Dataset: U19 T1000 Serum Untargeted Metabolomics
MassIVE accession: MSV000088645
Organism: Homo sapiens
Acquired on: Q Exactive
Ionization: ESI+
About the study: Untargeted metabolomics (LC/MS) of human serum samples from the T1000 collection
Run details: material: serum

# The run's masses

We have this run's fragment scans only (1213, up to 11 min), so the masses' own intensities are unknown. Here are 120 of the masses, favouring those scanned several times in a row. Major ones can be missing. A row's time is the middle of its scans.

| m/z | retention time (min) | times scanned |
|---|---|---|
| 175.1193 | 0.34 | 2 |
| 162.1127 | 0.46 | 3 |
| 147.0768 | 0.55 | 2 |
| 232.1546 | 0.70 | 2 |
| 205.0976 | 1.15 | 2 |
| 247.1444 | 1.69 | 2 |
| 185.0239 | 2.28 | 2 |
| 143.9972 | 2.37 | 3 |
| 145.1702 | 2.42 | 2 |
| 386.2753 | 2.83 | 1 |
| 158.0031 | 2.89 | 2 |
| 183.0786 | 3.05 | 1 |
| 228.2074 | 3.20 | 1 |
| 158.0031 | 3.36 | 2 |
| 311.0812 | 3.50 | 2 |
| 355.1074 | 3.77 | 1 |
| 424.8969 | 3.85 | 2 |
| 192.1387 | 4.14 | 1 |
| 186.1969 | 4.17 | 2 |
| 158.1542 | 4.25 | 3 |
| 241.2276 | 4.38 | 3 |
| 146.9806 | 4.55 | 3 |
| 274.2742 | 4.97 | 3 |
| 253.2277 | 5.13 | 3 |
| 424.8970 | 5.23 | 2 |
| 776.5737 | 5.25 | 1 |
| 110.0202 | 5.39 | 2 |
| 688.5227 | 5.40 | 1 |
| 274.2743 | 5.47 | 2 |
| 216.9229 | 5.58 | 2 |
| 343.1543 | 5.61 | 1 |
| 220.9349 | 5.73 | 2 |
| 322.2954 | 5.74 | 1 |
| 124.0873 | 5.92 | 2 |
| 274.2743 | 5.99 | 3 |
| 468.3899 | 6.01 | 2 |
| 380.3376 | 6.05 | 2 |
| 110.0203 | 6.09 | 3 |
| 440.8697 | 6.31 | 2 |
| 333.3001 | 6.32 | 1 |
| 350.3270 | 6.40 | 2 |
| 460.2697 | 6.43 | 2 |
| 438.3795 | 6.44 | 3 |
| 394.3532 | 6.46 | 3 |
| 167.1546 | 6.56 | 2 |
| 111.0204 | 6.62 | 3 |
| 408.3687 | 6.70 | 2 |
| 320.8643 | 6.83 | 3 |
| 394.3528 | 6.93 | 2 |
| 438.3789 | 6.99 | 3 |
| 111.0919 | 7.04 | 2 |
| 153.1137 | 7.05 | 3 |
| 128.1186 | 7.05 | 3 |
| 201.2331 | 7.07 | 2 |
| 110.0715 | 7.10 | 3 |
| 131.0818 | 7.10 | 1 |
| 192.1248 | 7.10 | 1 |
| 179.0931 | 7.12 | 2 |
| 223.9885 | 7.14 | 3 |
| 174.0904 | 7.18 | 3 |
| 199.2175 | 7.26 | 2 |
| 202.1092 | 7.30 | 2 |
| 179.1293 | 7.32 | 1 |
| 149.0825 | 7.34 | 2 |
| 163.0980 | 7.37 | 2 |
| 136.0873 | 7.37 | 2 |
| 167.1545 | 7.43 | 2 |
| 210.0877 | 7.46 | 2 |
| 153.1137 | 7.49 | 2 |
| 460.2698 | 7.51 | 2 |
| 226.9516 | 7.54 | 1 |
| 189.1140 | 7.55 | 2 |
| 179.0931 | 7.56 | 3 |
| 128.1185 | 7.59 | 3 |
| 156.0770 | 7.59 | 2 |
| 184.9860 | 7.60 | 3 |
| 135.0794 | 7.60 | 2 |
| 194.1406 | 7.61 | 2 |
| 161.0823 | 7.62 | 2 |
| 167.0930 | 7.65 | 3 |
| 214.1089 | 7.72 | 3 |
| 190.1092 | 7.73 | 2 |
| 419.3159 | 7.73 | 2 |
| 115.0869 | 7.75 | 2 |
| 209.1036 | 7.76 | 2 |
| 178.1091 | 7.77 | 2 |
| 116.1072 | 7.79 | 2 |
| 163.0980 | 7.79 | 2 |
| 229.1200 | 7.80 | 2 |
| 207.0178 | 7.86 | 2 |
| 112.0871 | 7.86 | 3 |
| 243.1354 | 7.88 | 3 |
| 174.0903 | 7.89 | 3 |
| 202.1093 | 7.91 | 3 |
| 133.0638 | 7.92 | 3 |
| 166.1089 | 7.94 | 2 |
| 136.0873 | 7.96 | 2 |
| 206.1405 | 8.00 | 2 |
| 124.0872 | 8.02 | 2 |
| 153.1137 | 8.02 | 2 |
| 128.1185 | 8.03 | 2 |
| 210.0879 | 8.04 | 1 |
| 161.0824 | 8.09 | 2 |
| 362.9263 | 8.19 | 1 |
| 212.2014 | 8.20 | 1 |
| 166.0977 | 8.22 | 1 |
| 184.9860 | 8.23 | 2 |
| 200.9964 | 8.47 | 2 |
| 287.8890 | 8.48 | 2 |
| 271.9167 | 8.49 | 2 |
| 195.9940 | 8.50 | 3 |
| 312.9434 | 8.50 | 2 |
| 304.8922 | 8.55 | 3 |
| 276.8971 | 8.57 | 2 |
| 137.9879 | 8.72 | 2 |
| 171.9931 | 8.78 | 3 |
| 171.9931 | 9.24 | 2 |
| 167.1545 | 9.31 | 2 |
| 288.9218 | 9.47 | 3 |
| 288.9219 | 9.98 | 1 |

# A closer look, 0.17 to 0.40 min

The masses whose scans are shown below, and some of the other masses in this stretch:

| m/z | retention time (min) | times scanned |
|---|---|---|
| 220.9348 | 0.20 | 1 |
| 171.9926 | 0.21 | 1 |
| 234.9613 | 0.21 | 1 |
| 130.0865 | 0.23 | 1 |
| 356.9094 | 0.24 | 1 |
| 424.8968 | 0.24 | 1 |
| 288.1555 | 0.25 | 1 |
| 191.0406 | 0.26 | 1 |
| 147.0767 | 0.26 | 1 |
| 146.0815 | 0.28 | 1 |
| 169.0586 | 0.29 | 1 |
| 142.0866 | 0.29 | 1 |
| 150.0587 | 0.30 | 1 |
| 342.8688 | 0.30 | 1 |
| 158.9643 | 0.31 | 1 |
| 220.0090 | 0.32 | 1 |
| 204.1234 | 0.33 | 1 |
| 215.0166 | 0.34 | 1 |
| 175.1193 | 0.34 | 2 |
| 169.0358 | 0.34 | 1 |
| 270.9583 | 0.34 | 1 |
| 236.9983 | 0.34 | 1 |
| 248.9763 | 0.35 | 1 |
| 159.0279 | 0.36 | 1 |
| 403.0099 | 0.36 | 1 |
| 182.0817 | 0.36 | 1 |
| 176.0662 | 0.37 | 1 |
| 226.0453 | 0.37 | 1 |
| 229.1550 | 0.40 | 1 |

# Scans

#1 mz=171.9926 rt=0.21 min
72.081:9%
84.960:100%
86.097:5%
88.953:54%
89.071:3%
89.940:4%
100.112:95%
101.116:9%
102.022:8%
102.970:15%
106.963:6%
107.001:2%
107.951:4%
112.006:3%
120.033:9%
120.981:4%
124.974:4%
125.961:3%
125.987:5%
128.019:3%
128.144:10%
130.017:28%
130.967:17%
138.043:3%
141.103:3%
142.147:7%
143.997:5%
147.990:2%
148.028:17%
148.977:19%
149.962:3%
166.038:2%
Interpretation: Likely iron adduct ion: FeC4H8N2O2+. A better scan would help confirm this.

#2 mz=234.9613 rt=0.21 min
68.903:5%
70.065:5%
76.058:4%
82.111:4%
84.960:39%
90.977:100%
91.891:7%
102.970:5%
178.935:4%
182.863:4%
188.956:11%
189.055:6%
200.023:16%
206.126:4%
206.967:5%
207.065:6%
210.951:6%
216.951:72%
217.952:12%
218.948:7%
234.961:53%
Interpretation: Likely inorganic or metal-containing ion.

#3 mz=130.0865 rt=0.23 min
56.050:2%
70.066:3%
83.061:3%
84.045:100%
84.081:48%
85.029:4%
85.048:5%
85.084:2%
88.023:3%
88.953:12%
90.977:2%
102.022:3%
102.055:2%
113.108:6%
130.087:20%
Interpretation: Tentatively Pipecolic acid, O=C(O)C1CCCCN1 (C6H11NO2, [M+H]+).
Annotated peaks:
  m/z 84.045 C4H6NO+ loss of C2H6O
  m/z 84.081 C5H10N+ loss of CH2O2
  m/z 85.029 C4H5O2+ loss of C2H7N
  m/z 130.087 C6H12NO2+ precursor
Candidates for C6H11NO2 [M+H]+, with the chance of each:
  67% Pipecolic acid, O=C(O)C1CCCCN1
  33% something else

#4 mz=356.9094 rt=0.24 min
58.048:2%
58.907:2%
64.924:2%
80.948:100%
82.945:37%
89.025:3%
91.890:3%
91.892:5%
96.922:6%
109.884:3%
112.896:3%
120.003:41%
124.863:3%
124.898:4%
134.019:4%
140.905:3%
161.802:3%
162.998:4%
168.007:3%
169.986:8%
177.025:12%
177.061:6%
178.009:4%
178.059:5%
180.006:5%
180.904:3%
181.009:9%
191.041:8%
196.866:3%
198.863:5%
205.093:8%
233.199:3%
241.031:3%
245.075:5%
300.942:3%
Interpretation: Likely inorganic or metal-containing ion. A better scan would help confirm this.

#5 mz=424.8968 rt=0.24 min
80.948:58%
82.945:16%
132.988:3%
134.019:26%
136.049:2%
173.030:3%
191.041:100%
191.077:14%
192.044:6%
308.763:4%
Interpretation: Likely inorganic or metal-containing ion. A better scan would help confirm this.

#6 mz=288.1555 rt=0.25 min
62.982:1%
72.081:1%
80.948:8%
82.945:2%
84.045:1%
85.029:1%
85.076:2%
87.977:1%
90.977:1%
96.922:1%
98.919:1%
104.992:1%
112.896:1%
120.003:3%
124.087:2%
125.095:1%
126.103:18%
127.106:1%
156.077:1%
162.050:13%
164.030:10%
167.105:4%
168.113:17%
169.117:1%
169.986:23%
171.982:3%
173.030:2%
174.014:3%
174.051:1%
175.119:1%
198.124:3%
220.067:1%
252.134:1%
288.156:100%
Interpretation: Precursor loses C6H10O5 to 126.103. By mass alone: 168.113 C8H14N3O+, 126.103 C6H12N3+, 124.087 C6H10N3+, 85.076 C4H9N2+. No formula scored well. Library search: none.

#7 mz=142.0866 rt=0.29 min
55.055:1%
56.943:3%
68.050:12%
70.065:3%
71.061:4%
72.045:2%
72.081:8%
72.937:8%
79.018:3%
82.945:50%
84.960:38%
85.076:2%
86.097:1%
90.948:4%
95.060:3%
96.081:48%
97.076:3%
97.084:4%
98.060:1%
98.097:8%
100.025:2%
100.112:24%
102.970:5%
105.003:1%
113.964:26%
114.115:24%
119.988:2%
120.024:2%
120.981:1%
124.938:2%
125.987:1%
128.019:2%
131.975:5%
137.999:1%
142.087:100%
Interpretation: C7H12NO2+; most likely C7H11NO2 as [M+H]+. No structure assigned. Some main peaks are unassigned, so the spectrum may be mixed.

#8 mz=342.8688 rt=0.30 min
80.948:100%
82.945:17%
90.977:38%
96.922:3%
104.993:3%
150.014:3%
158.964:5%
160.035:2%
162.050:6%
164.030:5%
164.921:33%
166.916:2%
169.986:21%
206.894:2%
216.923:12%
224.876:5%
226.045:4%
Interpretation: Likely inorganic or metal-containing ion.

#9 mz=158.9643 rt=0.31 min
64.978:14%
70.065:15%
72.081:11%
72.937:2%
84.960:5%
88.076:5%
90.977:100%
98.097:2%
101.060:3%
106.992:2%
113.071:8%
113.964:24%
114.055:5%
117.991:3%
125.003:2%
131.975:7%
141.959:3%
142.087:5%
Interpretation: Likely salt cluster ion. A better scan would help confirm this.

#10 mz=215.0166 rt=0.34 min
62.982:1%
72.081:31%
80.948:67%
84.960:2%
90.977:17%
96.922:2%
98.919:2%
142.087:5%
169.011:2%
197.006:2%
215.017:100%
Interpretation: Likely inorganic or metal-containing ion.

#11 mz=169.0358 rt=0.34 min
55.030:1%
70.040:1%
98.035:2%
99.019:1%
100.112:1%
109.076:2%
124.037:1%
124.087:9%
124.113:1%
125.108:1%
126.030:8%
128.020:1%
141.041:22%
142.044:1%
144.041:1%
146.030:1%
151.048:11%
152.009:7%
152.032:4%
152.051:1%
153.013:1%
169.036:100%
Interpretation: [M+H]+ of C5H4N4O3, probably Uric acid, O=c1[nH]c(=O)c2[nH]c(O)nc2[nH]1. Likely class: Imidazopyrimidines.
Annotated peaks:
  m/z 98.035 C3H4N3O+ loss of C2HNO2
  m/z 126.030 C4H4N3O2+ loss of HNCO
  m/z 141.041 C4H5N4O2+ loss of CO
  m/z 169.036 C5H5N4O3+ precursor
Candidates for C5H4N4O3 [M+H]+, with the chance of each:
  78% Uric acid, O=c1[nH]c(=O)c2[nH]c(O)nc2[nH]1
  5% 2,4-dihydro-1H-pyrazolo[4,3-d]pyrimidine-3,5,7-trione, O=c1[nH]c(=O)c2[nH][nH]c(=O)c2[nH]1
  17% something else

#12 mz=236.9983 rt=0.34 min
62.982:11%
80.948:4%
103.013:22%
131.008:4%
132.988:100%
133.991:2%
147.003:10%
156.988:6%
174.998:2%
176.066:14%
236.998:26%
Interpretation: Candidate ion formulas, none certain: C7H10O5PS+ 0.08. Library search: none.

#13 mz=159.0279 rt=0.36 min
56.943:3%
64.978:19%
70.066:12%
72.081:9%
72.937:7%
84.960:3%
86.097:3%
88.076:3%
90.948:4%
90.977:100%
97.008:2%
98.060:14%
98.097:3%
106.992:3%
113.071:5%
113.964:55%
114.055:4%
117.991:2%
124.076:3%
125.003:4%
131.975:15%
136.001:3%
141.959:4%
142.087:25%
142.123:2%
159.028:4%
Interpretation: The ion is C5H4N4NaO+. Another ion of the same compound would help confirm this. Some main peaks are unassigned, so the spectrum may be mixed.

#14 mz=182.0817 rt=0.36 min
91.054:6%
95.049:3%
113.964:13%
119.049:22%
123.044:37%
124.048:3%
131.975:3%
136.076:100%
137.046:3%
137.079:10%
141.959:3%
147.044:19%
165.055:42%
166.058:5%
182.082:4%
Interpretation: [M+H]+ of Tyrosine (C9H11NO3); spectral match. c1cc(O)ccc1CC(N)C(=O)O.
Annotated peaks:
  m/z 91.054 C7H7+ loss of C2H5NO3
  m/z 95.049 C6H7O+ loss of C3H5NO2
  m/z 119.049 C8H7O+ loss of CH5NO2
  m/z 123.044 C7H7O2+ loss of C2H5NO
  m/z 136.076 C8H10NO+ loss of CH2O2
  m/z 147.044 C9H7O2+ loss of H2O + NH3
  m/z 165.055 C9H9O3+ loss of NH3
  m/z 182.082 C9H12NO3+ precursor

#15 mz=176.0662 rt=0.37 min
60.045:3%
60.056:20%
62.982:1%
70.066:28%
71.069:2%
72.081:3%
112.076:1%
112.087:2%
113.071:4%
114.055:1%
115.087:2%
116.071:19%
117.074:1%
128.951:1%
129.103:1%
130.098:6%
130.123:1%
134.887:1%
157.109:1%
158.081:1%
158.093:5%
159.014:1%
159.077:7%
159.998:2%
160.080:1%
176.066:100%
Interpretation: Best ion formula, uncertain: C5H10N3O4+. May be an in-source fragment.
Annotated peaks:
  m/z 60.045 C2H6NO+ loss of C3H4N2O3
  m/z 70.066 C4H8N+ loss of CH2N2O4
  m/z 72.081 C4H10N+ loss of CN2O4
  m/z 176.066 C5H10N3O4+ precursor

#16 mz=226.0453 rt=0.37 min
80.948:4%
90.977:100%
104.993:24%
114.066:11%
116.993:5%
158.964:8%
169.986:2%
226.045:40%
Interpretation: Comes out with scan 14, and the two masses fit one molecule, C9H11NO3, as [M+H]+ there and [M+2Na-H]+ here. Going by this scan only: Likely inorganic or metal-containing ion.

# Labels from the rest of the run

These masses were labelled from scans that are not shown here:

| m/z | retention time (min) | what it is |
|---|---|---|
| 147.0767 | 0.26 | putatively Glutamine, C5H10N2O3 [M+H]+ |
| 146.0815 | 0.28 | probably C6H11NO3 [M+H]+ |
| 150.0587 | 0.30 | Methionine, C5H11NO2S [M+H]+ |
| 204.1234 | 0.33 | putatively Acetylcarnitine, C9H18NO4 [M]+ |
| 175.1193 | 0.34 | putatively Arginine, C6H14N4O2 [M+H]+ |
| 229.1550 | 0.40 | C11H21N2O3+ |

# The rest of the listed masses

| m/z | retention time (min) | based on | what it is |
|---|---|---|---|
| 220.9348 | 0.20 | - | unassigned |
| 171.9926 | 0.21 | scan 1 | probably an iron adduct ion |
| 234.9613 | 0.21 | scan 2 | probably an inorganic or metal-containing ion |
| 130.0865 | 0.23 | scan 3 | tentatively Pipecolic acid, C6H11NO2 [M+H]+ |
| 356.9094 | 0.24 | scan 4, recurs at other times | probably an inorganic or metal-containing ion (perhaps background, or a peak's tail) |
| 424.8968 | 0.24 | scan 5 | probably an inorganic or metal-containing ion |
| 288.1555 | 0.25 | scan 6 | unassigned |
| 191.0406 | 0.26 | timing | probably [M+2Na-H]+ of the molecule that gives 147.0767 (putatively Glutamine) |
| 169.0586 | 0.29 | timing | probably [M+Na]+ of the molecule that gives 147.0767 (putatively Glutamine) |
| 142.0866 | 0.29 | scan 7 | probably C7H11NO2 [M+H]+ (the spectrum may be mixed) |
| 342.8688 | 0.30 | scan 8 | probably an inorganic or metal-containing ion |
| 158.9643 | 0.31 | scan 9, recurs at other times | probably a salt cluster ion (perhaps background, or a peak's tail) |
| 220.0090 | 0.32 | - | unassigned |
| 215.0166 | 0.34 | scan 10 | probably an inorganic or metal-containing ion |
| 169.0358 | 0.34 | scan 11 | likely Uric acid, C5H4N4O3 [M+H]+ |
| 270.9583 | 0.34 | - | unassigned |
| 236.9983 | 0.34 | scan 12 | unassigned |
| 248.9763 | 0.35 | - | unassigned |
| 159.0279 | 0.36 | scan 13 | probably C5H4N4NaO+ (the spectrum may be mixed) |
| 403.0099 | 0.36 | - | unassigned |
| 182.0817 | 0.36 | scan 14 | putatively Tyrosine, C9H11NO3 [M+H]+ |
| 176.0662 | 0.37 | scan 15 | tentatively C5H10N3O4+ |
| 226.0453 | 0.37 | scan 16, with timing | probably [M+2Na-H]+ of the molecule that gives 182.0817 (putatively Tyrosine) |

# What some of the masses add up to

- At 0.26 min, 3 masses probably come from one molecule, putatively Glutamine (C5H10N2O3): 147.0767 [M+H]+, 169.0586 [M+Na]+ and 191.0406 [M+2Na-H]+.
- At 0.36 min, 2 masses probably come from one molecule, putatively Tyrosine (C9H11NO3): 182.0817 [M+H]+ and 226.0453 [M+2Na-H]+.